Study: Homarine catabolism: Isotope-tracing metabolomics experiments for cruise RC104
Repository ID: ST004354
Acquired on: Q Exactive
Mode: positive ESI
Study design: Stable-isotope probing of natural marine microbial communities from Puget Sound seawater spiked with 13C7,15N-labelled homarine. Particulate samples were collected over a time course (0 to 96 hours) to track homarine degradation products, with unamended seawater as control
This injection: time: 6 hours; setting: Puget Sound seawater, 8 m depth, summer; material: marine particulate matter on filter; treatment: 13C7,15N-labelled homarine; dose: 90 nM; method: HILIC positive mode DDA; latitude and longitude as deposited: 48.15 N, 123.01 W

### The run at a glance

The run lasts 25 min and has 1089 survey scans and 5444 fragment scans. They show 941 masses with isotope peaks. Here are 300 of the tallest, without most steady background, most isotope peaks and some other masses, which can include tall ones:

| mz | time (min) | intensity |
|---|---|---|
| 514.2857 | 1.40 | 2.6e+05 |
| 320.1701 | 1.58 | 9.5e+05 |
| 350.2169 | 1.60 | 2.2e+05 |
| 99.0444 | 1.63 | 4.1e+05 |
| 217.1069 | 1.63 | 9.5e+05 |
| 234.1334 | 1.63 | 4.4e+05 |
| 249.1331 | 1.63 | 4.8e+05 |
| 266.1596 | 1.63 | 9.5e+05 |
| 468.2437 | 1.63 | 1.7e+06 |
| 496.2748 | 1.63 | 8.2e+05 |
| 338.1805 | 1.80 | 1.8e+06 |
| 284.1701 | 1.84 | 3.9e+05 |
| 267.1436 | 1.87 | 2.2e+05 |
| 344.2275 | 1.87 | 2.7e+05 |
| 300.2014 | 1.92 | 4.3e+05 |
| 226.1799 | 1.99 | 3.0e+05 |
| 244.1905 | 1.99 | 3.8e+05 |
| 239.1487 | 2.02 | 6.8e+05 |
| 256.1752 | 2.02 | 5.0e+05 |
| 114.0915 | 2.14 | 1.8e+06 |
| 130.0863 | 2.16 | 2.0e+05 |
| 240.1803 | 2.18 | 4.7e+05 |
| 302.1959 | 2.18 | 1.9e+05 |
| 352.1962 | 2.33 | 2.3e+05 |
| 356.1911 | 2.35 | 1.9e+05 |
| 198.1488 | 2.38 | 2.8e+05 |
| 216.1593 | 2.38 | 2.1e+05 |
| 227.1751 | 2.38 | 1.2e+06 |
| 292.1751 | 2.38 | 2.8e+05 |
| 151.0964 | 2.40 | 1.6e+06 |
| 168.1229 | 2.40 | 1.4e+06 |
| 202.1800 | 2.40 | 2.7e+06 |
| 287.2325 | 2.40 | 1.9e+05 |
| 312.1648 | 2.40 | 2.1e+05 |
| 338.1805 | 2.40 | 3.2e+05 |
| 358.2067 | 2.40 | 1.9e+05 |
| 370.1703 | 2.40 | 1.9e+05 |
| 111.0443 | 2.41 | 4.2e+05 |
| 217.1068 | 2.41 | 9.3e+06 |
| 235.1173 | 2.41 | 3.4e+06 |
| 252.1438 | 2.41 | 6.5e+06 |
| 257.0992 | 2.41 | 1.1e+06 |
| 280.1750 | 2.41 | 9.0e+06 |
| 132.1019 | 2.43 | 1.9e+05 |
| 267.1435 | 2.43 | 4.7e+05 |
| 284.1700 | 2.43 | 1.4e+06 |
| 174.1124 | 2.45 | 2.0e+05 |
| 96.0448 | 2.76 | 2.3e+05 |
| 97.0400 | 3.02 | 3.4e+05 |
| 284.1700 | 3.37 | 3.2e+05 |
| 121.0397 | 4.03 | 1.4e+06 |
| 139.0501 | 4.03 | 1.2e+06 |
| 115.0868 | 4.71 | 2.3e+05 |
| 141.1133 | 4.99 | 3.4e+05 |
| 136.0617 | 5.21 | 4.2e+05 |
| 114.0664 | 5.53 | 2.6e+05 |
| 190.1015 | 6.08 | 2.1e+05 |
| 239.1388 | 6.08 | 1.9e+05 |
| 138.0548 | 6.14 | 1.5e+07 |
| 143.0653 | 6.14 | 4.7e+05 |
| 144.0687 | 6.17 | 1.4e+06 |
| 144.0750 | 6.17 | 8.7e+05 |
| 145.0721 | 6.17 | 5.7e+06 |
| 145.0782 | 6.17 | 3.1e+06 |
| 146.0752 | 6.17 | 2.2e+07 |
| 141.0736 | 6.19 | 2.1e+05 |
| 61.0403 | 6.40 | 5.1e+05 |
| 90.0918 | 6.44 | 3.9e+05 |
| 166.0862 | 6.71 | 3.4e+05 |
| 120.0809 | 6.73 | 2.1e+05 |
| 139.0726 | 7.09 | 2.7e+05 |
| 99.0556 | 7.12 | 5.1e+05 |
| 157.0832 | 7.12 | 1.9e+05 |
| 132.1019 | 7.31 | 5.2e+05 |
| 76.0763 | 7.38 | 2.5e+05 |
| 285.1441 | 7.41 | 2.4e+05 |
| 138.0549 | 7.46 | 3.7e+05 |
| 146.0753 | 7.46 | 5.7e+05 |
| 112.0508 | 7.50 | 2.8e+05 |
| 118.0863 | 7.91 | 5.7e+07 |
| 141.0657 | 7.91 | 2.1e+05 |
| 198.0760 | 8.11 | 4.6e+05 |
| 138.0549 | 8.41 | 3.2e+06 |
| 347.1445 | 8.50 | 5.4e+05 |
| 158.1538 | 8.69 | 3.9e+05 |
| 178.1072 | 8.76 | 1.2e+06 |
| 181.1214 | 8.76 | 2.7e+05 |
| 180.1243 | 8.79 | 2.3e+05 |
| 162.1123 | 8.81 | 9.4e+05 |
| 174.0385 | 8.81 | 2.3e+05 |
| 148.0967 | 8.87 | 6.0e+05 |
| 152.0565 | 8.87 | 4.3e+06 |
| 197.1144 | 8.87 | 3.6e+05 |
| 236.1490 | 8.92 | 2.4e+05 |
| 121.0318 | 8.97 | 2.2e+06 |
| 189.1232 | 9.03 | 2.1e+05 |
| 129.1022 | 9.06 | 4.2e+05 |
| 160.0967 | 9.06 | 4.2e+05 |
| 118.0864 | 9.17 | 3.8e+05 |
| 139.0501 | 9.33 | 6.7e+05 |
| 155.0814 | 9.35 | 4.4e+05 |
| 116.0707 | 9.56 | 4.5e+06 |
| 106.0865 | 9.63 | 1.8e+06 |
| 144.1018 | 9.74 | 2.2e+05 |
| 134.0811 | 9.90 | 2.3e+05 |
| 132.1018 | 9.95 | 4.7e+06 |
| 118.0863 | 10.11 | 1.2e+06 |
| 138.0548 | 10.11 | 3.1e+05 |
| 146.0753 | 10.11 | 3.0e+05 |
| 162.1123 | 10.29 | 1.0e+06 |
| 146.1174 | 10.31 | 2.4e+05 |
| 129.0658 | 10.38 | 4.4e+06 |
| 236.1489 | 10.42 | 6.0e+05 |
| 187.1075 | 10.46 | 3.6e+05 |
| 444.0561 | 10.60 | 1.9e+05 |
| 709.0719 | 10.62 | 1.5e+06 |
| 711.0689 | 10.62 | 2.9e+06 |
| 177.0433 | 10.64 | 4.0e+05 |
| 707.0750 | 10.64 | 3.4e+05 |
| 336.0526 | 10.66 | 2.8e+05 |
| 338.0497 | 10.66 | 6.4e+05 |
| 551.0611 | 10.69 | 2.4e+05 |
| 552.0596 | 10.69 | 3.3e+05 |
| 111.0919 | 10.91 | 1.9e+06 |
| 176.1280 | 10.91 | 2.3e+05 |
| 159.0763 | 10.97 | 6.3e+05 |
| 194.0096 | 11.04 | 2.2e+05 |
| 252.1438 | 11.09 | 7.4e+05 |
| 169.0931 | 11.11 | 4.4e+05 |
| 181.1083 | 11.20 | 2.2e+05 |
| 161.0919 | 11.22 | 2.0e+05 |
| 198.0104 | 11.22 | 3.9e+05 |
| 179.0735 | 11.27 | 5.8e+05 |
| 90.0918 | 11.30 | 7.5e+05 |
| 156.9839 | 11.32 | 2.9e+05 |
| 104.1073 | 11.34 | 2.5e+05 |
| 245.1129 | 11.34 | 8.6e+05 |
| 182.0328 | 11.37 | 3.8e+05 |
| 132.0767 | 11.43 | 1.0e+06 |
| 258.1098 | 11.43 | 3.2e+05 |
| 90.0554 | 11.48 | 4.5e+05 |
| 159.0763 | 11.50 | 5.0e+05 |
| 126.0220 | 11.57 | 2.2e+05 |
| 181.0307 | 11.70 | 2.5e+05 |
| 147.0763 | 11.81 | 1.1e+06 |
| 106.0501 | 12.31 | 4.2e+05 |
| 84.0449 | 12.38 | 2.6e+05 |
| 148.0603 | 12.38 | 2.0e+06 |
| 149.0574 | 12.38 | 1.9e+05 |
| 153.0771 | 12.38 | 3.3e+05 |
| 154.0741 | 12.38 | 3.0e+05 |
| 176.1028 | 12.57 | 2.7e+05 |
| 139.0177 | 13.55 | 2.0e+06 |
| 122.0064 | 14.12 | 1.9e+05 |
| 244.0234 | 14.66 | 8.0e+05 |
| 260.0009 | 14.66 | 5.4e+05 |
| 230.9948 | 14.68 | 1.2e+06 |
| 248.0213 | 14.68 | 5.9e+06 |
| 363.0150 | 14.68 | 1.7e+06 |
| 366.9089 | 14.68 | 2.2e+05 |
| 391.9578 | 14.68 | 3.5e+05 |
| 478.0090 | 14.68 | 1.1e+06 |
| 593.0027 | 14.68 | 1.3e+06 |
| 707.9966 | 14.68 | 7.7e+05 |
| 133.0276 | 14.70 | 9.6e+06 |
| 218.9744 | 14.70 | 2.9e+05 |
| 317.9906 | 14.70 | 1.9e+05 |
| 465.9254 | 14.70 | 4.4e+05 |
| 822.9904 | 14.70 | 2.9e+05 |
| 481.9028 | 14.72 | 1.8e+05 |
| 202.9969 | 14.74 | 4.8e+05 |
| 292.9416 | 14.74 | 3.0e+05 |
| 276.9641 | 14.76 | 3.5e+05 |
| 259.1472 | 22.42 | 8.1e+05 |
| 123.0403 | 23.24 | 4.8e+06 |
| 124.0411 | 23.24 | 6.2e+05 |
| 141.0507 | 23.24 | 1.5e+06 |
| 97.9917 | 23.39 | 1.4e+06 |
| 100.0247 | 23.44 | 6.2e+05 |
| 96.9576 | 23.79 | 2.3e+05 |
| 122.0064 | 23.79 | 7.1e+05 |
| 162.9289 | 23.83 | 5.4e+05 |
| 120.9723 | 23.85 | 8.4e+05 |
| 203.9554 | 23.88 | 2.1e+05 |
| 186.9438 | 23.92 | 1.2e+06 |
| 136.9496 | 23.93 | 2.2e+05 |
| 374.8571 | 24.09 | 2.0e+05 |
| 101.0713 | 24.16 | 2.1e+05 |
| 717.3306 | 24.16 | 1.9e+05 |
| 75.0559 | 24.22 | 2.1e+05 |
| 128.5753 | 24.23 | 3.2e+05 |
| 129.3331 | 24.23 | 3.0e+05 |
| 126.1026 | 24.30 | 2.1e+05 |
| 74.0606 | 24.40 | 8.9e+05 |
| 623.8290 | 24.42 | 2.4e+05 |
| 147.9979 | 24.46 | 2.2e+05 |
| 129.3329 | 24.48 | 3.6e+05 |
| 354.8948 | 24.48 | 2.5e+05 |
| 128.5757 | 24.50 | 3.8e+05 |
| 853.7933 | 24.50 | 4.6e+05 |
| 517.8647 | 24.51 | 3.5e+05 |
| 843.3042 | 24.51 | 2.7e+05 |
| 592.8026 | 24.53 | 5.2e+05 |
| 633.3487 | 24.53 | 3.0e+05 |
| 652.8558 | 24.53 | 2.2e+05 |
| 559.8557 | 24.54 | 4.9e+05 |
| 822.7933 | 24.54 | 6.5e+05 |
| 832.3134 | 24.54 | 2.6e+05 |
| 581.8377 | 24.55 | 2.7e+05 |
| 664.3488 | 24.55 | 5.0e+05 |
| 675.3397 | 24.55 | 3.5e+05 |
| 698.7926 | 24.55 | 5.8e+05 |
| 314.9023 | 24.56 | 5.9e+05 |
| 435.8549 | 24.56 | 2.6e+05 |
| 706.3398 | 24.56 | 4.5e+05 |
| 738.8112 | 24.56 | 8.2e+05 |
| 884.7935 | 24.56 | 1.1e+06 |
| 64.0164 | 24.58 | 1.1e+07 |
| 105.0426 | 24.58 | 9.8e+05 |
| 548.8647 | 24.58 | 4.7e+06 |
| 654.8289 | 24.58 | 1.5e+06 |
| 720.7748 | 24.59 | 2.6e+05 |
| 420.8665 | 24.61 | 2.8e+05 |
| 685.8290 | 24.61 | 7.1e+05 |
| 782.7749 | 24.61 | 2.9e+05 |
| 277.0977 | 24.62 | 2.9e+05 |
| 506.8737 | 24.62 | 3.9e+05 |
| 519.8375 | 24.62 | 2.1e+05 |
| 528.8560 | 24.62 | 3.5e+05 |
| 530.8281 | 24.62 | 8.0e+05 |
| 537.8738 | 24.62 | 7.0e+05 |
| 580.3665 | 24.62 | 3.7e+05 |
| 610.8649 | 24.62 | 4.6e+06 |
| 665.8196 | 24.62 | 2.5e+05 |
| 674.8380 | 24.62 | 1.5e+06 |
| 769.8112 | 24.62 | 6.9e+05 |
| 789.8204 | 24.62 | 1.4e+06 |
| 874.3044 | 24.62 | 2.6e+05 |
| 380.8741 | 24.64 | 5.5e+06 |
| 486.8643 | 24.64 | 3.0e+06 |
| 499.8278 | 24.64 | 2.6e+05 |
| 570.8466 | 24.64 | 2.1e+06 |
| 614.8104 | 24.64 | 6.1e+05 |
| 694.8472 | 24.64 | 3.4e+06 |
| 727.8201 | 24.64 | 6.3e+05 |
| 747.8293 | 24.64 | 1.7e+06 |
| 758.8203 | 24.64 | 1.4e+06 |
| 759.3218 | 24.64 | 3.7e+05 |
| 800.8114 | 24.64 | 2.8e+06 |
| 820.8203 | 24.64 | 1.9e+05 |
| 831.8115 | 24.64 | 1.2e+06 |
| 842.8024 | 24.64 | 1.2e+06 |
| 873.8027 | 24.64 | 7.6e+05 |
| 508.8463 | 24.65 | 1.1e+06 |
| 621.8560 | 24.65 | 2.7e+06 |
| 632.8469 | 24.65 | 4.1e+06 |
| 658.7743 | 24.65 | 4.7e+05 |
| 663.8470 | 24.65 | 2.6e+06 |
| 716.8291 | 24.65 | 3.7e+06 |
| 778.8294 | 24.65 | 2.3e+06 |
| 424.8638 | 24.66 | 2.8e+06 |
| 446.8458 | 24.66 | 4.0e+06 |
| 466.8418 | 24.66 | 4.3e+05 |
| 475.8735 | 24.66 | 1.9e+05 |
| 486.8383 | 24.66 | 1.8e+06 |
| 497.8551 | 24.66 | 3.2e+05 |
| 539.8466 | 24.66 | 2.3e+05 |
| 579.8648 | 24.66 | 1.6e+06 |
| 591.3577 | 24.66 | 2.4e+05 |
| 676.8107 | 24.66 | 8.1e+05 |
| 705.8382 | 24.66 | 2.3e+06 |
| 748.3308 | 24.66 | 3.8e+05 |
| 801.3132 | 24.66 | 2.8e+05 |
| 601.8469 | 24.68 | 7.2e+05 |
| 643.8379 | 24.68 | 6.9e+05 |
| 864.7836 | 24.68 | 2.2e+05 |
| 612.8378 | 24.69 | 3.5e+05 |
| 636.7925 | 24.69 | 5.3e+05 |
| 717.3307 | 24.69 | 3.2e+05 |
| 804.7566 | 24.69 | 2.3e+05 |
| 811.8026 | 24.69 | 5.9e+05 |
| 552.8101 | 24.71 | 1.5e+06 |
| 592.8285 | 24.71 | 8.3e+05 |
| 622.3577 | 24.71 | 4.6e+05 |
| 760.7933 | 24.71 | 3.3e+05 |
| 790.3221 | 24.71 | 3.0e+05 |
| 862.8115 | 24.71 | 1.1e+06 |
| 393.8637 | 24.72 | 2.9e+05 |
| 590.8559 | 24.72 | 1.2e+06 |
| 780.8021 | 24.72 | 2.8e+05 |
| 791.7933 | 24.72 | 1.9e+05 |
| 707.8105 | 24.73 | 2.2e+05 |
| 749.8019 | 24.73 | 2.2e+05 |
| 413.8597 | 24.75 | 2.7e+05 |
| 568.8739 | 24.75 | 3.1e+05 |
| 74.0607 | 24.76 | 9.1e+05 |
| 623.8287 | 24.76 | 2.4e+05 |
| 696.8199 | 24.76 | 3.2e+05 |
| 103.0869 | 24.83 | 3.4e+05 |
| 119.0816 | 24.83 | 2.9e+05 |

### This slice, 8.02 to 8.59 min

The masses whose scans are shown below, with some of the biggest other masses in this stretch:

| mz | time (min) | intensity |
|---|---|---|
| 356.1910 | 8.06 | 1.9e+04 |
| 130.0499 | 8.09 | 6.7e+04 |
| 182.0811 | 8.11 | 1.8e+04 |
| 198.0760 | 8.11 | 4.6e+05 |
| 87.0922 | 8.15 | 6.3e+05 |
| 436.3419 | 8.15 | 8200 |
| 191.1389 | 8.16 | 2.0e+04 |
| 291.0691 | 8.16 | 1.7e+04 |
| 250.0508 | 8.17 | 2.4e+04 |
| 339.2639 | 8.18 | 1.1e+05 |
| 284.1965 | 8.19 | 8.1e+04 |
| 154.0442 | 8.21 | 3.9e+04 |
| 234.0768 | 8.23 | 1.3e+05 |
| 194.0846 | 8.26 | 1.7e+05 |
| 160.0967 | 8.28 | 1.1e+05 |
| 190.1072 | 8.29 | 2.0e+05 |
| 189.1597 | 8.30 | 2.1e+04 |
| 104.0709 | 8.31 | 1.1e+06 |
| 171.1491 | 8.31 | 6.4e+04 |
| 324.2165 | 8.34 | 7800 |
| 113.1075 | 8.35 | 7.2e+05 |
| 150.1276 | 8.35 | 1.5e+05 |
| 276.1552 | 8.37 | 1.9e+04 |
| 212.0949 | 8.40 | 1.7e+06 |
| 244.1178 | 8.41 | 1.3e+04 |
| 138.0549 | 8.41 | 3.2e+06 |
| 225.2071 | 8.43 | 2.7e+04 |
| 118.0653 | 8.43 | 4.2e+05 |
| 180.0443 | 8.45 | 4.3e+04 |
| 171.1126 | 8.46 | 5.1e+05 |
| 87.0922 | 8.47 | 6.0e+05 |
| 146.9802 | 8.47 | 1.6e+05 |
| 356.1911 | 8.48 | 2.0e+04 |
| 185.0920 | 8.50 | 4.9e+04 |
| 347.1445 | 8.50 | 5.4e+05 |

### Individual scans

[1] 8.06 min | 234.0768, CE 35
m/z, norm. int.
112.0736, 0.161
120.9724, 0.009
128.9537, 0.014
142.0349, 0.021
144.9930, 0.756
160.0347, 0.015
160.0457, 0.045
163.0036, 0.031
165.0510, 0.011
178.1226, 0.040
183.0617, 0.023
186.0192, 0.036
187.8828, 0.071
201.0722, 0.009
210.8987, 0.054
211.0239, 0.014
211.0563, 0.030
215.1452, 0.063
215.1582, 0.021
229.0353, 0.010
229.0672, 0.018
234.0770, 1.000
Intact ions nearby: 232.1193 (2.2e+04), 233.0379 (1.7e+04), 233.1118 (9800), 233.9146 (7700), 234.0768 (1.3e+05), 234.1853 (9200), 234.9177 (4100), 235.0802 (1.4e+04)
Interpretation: Tentatively C[N+](C)(CCO)CCCS(=O)(=O)[O-] (C7H17NO4S, [M+Na]+). Confidence 0.53. Likely class: Organic sulfonic acids and derivatives.
Ranked candidates for C7H17NO4S [M+Na]+:
- C[N+](C)(CCO)CCCS(=O)(=O)[O-], p=53%
- other, p=47%
Fragment ions:
- 234.0770 = C7H17NNaO4S+ precursor
- 163.0036 = C3H8NaO4S+ loss of C4H9N
- 144.9930 = C3H6NaO3S+ loss of C4H11NO
- 112.0736 = C4H11NNaO+ loss of C3H6O3S

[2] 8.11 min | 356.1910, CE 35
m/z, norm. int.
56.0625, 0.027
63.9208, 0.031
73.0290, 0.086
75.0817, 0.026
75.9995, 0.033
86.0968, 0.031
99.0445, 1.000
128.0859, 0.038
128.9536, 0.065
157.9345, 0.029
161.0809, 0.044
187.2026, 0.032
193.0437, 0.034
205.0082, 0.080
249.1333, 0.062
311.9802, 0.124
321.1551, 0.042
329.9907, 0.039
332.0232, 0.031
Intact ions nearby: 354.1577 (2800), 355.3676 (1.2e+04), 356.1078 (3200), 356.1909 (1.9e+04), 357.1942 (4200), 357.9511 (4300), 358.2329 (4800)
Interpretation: Tentative formulas, best first: C14H30NO9+ 0.72. If right, neutral C14H26O9, [M+NH4]+. Under C14H30NO9+: fragments: 321.1551 C14H25O8+, 249.1333 C11H21O6+, 161.0809 C7H13O4+, 99.0445 C5H7O2+, 73.0290 C3H5O2+.

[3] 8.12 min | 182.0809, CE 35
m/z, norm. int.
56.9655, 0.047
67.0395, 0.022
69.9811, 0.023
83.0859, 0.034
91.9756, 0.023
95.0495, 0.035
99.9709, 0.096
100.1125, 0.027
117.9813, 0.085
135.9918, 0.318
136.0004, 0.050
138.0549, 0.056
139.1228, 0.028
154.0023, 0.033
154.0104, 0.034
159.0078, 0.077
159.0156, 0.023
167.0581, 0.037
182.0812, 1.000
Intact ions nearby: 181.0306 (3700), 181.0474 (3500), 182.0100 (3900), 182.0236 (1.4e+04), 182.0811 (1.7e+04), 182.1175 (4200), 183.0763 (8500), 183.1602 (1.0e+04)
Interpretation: Tentative composition C9H12NO3+. This spectrum alone may not be enough to confirm it. The spectrum may be mixed.

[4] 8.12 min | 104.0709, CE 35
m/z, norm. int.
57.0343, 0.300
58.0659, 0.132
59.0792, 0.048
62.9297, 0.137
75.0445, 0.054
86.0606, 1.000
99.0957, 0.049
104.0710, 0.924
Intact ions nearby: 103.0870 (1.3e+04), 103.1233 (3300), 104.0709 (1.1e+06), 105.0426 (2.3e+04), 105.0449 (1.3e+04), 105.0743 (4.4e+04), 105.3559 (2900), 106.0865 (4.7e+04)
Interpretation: Likely 3-aminoisobutanoic acid, CC(CN)C(=O)O (C4H9NO2, [M+H]+). Confidence 0.79.
Ranked candidates for C4H9NO2 [M+H]+:
- 3-aminoisobutanoic acid, CC(CN)C(=O)O, p=79%
- other, p=21%
Fragment ions:
- 104.0710 = C4H10NO2+ precursor
- 86.0606 = C4H8NO+ loss of H2O
- 75.0445 = C3H7O2+ loss of CH3N
- 58.0659 = C3H8N+ loss of CH2O2
- 57.0343 = C3H5O+ loss of CH5NO

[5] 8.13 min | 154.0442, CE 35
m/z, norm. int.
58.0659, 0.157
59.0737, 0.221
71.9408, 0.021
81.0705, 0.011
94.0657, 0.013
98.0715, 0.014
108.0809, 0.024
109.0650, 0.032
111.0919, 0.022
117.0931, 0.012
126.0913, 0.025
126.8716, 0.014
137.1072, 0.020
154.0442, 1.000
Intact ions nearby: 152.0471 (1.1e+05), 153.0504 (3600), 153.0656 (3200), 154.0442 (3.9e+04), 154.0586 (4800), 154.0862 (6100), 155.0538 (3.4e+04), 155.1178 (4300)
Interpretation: Fragments with one fitting formula: 109.0650 C7H9O+, 94.0657 C6H8N+.

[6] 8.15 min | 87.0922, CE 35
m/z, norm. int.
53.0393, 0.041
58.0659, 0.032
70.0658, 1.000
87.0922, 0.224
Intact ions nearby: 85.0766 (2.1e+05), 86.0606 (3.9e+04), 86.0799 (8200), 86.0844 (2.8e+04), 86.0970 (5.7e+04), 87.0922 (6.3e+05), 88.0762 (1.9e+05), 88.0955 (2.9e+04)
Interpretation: Likely formula C4H10N2 ([M+H]+, ion C4H11N2+). Confidence 0.87.
Fragment ions:
- 87.0922 = C4H11N2+ precursor
- 70.0658 = C4H8N+ loss of NH3

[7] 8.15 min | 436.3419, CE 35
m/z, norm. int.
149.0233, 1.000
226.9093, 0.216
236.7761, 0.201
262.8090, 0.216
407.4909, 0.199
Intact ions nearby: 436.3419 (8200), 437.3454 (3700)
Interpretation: Tentative composition C26H46NO4+. Confidence 0.89. Likely class: Benzene and substituted derivatives.
Fragment ions:
- 149.0233 = C8H5O3+

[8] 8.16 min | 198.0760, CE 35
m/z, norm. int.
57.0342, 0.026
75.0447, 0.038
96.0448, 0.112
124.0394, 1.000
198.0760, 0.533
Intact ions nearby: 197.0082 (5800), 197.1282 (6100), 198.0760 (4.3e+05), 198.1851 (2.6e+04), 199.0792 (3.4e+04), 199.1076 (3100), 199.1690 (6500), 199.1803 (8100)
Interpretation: Likely formula C9H11NO4 ([M+H]+, ion C9H12NO4+). Confidence 0.72.
Ranked candidates for C9H11NO4 [M+H]+:
- 2,3-dihydroxypropyl pyridine-2-carboxylate, O=C(OCC(O)CO)c1ccccn1, p=40%
- other, p=60%
Fragment ions:
- 198.0760 = C9H12NO4+ precursor
- 124.0394 = C6H6NO2+ loss of C3H6O2
- 96.0448 = C5H6NO+ loss of C4H6O3

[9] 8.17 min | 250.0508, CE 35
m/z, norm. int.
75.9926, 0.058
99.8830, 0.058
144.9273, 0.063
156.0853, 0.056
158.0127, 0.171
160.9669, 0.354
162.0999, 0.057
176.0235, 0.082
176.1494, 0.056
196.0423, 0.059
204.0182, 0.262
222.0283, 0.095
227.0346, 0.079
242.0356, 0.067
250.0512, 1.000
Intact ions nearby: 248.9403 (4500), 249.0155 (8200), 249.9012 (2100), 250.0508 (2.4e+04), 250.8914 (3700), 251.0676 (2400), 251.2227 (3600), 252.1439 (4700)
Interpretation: Composition C7H17KNO4S+; not identified further. This ion alone may not settle the call.

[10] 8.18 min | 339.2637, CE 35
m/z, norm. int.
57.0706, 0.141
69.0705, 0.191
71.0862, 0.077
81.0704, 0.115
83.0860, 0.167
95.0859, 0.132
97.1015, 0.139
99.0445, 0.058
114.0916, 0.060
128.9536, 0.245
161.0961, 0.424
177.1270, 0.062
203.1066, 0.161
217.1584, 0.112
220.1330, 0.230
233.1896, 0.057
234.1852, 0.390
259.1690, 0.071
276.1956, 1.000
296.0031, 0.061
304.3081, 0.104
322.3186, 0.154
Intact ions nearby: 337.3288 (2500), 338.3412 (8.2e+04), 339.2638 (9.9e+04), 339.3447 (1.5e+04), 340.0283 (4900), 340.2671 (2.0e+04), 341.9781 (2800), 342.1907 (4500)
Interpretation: Fragments with one fitting formula: 114.0916 C6H12NO+, 99.0445 C5H7O2+, 97.1015 C7H13+, 95.0859 C7H11+, 83.0860 C6H11+, 81.0704 C6H9+, 71.0862 C5H11+, 69.0705 C5H9+.

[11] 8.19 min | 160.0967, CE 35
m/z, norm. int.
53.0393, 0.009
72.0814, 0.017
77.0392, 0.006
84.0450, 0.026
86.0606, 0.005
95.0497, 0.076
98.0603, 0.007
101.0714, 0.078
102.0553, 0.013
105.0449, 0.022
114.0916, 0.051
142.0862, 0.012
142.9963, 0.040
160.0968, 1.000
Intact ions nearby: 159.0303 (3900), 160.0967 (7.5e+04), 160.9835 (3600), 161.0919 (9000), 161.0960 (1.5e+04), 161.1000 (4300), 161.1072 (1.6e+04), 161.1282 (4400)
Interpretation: Likely formula C7H13NO3 ([M+H]+, ion C7H14NO3+). Confidence 0.87.
Fragment ions:
- 160.0968 = C7H14NO3+ precursor
- 142.0862 = C7H12NO2+ loss of H2O
- 114.0916 = C6H12NO+ loss of CH2O2
- 102.0553 = C4H8NO2+ loss of C3H6O
- 98.0603 = C5H8NO+ loss of C2H6O2
- 95.0497 = C6H7O+
- 86.0606 = C4H8NO+ loss of C3H6O2
- 84.0450 = C4H6NO+ loss of C3H8O2
- 77.0392 = C6H5+
- 72.0814 = C4H10N+ loss of C3H4O3
- 53.0393 = C4H5+ loss of C3H9NO3

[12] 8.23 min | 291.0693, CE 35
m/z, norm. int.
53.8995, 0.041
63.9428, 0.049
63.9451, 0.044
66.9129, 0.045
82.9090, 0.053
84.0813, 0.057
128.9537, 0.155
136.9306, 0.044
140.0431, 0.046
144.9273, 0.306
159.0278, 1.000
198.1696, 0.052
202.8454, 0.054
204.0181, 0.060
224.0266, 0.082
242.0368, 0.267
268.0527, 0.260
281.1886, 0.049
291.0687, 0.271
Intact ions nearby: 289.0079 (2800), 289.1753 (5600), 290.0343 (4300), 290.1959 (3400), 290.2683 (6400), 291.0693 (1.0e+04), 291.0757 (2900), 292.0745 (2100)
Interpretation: Composition C10H12N4NaO5+; not identified further. This ion alone may not settle the call. Confidence 0.97.
Fragment ions:
- 291.0687 = C10H12N4NaO5+ precursor
- 159.0278 = C5H4N4NaO+ loss of C5H8O4
- 140.0431 = C3H7N3NaO2+ loss of C7H5NO3
- 84.0813 = C5H10N+

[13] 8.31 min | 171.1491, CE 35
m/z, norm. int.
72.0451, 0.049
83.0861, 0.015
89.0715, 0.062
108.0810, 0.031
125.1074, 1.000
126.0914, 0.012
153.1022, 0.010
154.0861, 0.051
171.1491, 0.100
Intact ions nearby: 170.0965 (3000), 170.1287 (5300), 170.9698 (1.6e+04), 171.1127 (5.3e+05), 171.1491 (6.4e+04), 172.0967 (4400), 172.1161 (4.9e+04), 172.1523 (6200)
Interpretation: Likely formula C9H18N2O ([M+H]+, ion C9H19N2O+). Confidence 0.82. The spectrum may be mixed.
Fragment ions:
- 171.1491 = C9H19N2O+ precursor
- 125.1074 = C7H13N2+ loss of C2H6O
- 89.0715 = C3H9N2O+ loss of C6H10
- 72.0451 = C3H6NO+ loss of C6H13N

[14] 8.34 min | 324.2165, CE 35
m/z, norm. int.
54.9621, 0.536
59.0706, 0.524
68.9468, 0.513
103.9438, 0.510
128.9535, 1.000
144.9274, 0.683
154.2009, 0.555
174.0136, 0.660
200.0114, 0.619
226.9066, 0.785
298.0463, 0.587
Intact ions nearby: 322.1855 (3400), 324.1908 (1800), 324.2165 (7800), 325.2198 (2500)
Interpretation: Tentative composition C18H30NO4+. Much of the strong signal is not assigned to this ion.

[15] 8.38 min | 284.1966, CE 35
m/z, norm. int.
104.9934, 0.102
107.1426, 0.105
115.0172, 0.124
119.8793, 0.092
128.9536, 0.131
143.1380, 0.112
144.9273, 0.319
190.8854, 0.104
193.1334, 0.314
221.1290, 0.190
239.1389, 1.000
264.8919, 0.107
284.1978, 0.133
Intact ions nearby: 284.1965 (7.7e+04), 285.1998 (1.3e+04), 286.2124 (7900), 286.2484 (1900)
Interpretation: Tentative composition C14H26N3O3+. A better scan would help confirm this. Confidence 0.75.
Fragment ions:
- 284.1978 = C14H26N3O3+ precursor
- 239.1389 = C12H19N2O3+ loss of C2H7N
- 221.1290 = C12H17N2O2+
- 193.1334 = C11H17N2O+ loss of C3H9NO2

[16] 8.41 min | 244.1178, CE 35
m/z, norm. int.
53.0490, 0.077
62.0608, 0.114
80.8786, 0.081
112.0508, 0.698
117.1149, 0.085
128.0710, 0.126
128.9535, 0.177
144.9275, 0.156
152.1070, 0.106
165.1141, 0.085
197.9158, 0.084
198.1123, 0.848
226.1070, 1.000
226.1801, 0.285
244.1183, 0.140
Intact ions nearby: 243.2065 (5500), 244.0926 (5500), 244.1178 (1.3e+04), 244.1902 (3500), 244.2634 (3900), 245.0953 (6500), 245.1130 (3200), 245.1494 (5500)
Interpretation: Tentative composition C11H18NO5+. Confidence 0.73. The spectrum may be mixed.
Fragment ions:
- 244.1183 = C11H18NO5+ precursor
- 226.1070 = C11H16NO4+ loss of H2O
- 198.1123 = C10H16NO3+ loss of CH2O2
- 152.1070 = C9H14NO+ loss of C2H4O4
- 128.0710 = C6H10NO2+ loss of C5H8O3
- 62.0608 = C2H8NO+ loss of C9H10O4

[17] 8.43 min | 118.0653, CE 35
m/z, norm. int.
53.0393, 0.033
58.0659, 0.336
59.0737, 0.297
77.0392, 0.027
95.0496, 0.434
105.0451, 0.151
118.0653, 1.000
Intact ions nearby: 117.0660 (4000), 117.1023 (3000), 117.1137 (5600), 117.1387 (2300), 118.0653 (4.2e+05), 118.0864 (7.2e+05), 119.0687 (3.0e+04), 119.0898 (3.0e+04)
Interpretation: Composition C8H8N+; not identified further. The spectrum may be mixed.

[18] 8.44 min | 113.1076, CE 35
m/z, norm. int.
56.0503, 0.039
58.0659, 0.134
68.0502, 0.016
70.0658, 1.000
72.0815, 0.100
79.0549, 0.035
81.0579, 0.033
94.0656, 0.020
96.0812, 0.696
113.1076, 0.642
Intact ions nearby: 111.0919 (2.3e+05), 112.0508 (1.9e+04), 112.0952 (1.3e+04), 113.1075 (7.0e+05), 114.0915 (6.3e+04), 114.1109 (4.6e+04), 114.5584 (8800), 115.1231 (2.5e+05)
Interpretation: Likely formula C6H12N2 ([M+H]+, ion C6H13N2+). Confidence 0.96.
Fragment ions:
- 113.1076 = C6H13N2+ precursor
- 96.0812 = C6H10N+ loss of NH3
- 72.0815 = C4H10N+ loss of C2H3N
- 70.0658 = C4H8N+ loss of C2H5N
- 58.0659 = C3H8N+ loss of C3H5N

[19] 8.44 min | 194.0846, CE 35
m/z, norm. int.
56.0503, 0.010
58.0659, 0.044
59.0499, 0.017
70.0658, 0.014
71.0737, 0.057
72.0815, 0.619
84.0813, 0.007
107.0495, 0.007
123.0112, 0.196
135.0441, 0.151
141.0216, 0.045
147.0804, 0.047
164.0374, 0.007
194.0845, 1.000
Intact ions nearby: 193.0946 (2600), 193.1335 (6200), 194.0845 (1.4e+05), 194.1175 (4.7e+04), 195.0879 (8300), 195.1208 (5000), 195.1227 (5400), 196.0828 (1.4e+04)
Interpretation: Tentative composition C7H16NO3S+. Confidence 0.77.
Fragment ions:
- 194.0845 = C7H16NO3S+ precursor
- 123.0112 = C3H7O3S+ loss of C4H9N
- 72.0815 = C4H10N+ loss of C3H6O3S
- 58.0659 = C3H8N+ loss of C4H8O3S

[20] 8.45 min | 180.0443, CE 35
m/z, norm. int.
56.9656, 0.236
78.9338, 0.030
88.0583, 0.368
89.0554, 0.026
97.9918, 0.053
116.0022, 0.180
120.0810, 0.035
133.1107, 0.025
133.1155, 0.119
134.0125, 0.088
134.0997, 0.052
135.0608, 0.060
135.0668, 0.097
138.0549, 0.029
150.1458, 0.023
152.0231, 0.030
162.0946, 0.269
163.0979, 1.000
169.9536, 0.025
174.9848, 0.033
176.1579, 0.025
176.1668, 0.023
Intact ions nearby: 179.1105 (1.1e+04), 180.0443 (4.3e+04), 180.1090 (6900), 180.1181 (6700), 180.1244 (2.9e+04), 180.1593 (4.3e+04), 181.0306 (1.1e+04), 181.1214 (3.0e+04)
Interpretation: Likely calcium adduct ion: CaC6H10N3O+. A better scan would help confirm this. Confidence 0.76. The spectrum may be mixed.

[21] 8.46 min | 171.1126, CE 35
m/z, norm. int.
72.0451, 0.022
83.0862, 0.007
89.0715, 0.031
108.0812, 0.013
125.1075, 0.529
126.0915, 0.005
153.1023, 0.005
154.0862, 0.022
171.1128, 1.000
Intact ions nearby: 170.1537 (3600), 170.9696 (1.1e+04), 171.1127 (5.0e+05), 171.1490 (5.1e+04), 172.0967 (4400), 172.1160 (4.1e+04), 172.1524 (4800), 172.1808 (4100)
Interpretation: Likely formula C8H14N2O2 ([M+H]+, ion C8H15N2O2+). Confidence 0.85. Likely class: Carboxylic acids and derivatives.
Fragment ions:
- 171.1128 = C8H15N2O2+ precursor
- 154.0862 = C8H12NO2+ loss of NH3
- 125.1075 = C7H13N2+ loss of CH2O2
- 89.0715 = C3H9N2O+ loss of C5H6O
- 72.0451 = C3H6NO+ loss of C5H9NO

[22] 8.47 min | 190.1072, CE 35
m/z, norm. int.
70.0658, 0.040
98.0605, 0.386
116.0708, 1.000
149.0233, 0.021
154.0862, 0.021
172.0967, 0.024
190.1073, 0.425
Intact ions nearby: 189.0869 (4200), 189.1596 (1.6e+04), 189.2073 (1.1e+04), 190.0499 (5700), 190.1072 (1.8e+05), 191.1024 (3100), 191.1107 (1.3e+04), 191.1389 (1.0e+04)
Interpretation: Composition C8H16NO4+; not identified further. Confidence 1.00. Likely class: Carboxylic acids and derivatives.
Fragment ions:
- 190.1073 = C8H16NO4+ precursor
- 116.0708 = C5H10NO2+ loss of C3H6O2
- 98.0605 = C5H8NO+ loss of C3H8O3

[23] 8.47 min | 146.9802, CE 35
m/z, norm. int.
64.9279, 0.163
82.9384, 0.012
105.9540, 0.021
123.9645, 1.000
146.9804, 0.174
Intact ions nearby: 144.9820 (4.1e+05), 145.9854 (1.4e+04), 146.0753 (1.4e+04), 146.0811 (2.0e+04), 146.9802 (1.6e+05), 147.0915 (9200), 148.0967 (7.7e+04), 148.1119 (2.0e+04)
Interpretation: Likely magnesium adduct ion: MgC2H4N2O2Cl+. Confidence 0.69.

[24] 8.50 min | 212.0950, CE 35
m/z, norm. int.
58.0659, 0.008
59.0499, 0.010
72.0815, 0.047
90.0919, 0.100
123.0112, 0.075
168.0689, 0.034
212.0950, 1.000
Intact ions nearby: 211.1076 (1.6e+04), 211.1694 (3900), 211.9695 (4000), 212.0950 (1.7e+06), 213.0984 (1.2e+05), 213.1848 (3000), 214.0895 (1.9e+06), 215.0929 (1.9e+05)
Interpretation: Composition C7H18NO4S+; not identified further. Confidence 1.00. Likely class: Organic sulfonic acids and derivatives.
Fragment ions:
- 212.0950 = C7H18NO4S+ precursor
- 168.0689 = C5H14NO3S+ loss of C2H4O
- 123.0112 = C3H7O3S+ loss of C4H11NO
- 90.0919 = C4H12NO+ loss of C3H6O3S
- 72.0815 = C4H10N+ loss of C3H8O4S
- 59.0499 = C3H7O+ loss of C4H11NO3S
- 58.0659 = C3H8N+ loss of C4H10O4S

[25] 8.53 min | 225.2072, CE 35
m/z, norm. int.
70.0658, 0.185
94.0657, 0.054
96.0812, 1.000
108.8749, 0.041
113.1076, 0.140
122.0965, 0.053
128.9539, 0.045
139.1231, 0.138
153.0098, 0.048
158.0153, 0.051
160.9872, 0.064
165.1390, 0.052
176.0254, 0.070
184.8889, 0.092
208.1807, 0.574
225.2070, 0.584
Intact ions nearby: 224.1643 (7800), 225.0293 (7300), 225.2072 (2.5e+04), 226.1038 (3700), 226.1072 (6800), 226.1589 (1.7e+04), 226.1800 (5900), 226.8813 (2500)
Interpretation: Likely formula C12H24N4 ([M+H]+, ion C12H25N4+). Confidence 0.90.
Ranked candidates for C12H24N4 [M+H]+:
- CC1CC2NC(C)NC3NC(C)CC(N1)C23, p=14%
- 5,12-dimethyl-1,4,8,11-tetrazacyclotetradeca-4,11-diene, CC1=NCCNCCC(C)=NCCNCC1, p=10%
- CC1CC2NC(C)CC3NC(C)CC(N1)N32, p=4%
- other, p=72%
Fragment ions:
- 225.2070 = C12H25N4+ precursor
- 208.1807 = C12H22N3+ loss of NH3
- 165.1390 = C10H17N2+ loss of C2H8N2
- 139.1231 = C8H15N2+ loss of C4H10N2
- 122.0965 = C8H12N+ loss of C4H13N3
- 113.1076 = C6H13N2+ loss of C6H12N2
- 96.0812 = C6H10N+ loss of C6H15N3
- 94.0657 = C6H8N+ loss of C6H17N3
- 70.0658 = C4H8N+ loss of C8H17N3

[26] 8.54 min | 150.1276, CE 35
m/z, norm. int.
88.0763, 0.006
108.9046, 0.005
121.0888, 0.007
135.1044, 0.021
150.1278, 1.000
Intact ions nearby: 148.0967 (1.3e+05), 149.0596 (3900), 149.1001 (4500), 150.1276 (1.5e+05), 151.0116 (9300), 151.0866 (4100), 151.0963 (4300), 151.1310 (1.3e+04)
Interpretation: Composition C10H16N+; not identified further. Confidence 1.00.
Fragment ions:
- 150.1278 = C10H16N+ precursor
- 135.1044 = C9H13N+•
- 121.0888 = C8H11N+•

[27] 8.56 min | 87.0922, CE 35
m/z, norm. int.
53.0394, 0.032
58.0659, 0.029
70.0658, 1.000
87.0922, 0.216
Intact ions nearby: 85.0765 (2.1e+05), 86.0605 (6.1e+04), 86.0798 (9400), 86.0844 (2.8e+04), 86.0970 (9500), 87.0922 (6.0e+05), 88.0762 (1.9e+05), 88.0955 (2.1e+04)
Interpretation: Likely formula C4H10N2 ([M+H]+, ion C4H11N2+). Confidence 0.85.
Ranked candidates for C4H10N2 [M+H]+:
- 2-methylprop-1-ene-1,1-diamine, CC(C)=C(N)N, p=11%
- 1-imino-2-methylpropan-2-amine, CC(C)(N)C=N, p=4%
- but-3-ene-1,1-diamine, C=CCC(N)N, p=4%
- 2-(methylideneamino)propan-2-amine, C=NC(C)(C)N, p=4%
- pyrrolidin-3-amine, NC1CCNC1, p=3%
- other, p=74%
Fragment ions:
- 87.0922 = C4H11N2+ precursor
- 70.0658 = C4H8N+ loss of NH3

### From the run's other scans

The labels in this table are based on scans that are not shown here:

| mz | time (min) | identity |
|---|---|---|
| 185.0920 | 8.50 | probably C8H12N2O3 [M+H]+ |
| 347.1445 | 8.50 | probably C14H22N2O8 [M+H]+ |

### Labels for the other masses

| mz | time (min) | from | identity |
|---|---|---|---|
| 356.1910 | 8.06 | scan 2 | not assigned |
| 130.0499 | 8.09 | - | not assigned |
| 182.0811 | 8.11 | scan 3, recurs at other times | tentatively C9H12NO3+ (the spectrum may be mixed) (perhaps background, or a peak's tail) |
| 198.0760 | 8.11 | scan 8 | probably C9H11NO4 [M+H]+ |
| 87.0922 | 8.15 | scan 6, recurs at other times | probably C4H10N2 [M+H]+ (perhaps background, or a peak's tail) |
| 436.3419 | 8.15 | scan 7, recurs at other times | tentatively C26H46NO4+ (perhaps background, or a peak's tail) |
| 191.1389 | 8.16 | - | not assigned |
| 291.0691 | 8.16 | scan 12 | probably C10H12N4NaO5+ |
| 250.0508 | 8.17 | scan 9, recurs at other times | probably C7H17KNO4S+ (perhaps background, or a peak's tail) |
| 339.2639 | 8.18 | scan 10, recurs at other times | not assigned (perhaps background, or a peak's tail) |
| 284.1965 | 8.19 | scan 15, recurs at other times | tentatively C14H26N3O3+ (perhaps background, or a peak's tail) |
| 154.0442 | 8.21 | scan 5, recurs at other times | not assigned (perhaps background, or a peak's tail) |
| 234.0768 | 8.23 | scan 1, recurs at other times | tentatively C[N+](C)(CCO)CCCS(=O)(=O)[O-], C7H17NO4S [M+Na]+, usually a lab contaminant (perhaps background, or a peak's tail) |
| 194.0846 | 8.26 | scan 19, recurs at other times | tentatively C7H16NO3S+ (perhaps background, or a peak's tail) |
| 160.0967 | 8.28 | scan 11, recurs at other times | probably C7H13NO3 [M+H]+ (perhaps background, or a peak's tail) |
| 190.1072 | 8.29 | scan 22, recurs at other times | C8H16NO4+ (perhaps background, or a peak's tail) |
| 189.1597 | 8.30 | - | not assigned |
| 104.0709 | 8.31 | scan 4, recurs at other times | likely 3-aminoisobutanoic acid, C4H9NO2 [M+H]+ (perhaps background, or a peak's tail) |
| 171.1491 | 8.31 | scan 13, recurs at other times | probably C9H18N2O [M+H]+ (the spectrum may be mixed) (perhaps background, or a peak's tail) |
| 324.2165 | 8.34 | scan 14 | tentatively C18H30NO4+ (the spectrum may be mixed) |
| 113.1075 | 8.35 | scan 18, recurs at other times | probably C6H12N2 [M+H]+ (perhaps background, or a peak's tail) |
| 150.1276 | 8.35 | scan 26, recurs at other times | C10H16N+ (perhaps background, or a peak's tail) |
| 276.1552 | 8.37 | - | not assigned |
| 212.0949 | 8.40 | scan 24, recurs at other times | C7H18NO4S+ (perhaps background, or a peak's tail) |
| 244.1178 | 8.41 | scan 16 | tentatively C11H18NO5+ (the spectrum may be mixed) |
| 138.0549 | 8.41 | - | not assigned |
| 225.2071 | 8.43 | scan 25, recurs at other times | probably C12H24N4 [M+H]+ (perhaps background, or a peak's tail) |
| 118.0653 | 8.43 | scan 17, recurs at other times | probably C8H8N+ (the spectrum may be mixed) (perhaps background, or a peak's tail) |
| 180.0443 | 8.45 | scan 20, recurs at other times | probably a calcium adduct ion (perhaps background, or a peak's tail) |
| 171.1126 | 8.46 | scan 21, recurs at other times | probably C8H14N2O2 [M+H]+ (perhaps background, or a peak's tail) |
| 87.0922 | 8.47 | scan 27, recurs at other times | probably C4H10N2 [M+H]+ (perhaps background, or a peak's tail) |
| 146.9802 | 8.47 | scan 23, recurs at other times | probably a magnesium adduct ion (perhaps background, or a peak's tail) |
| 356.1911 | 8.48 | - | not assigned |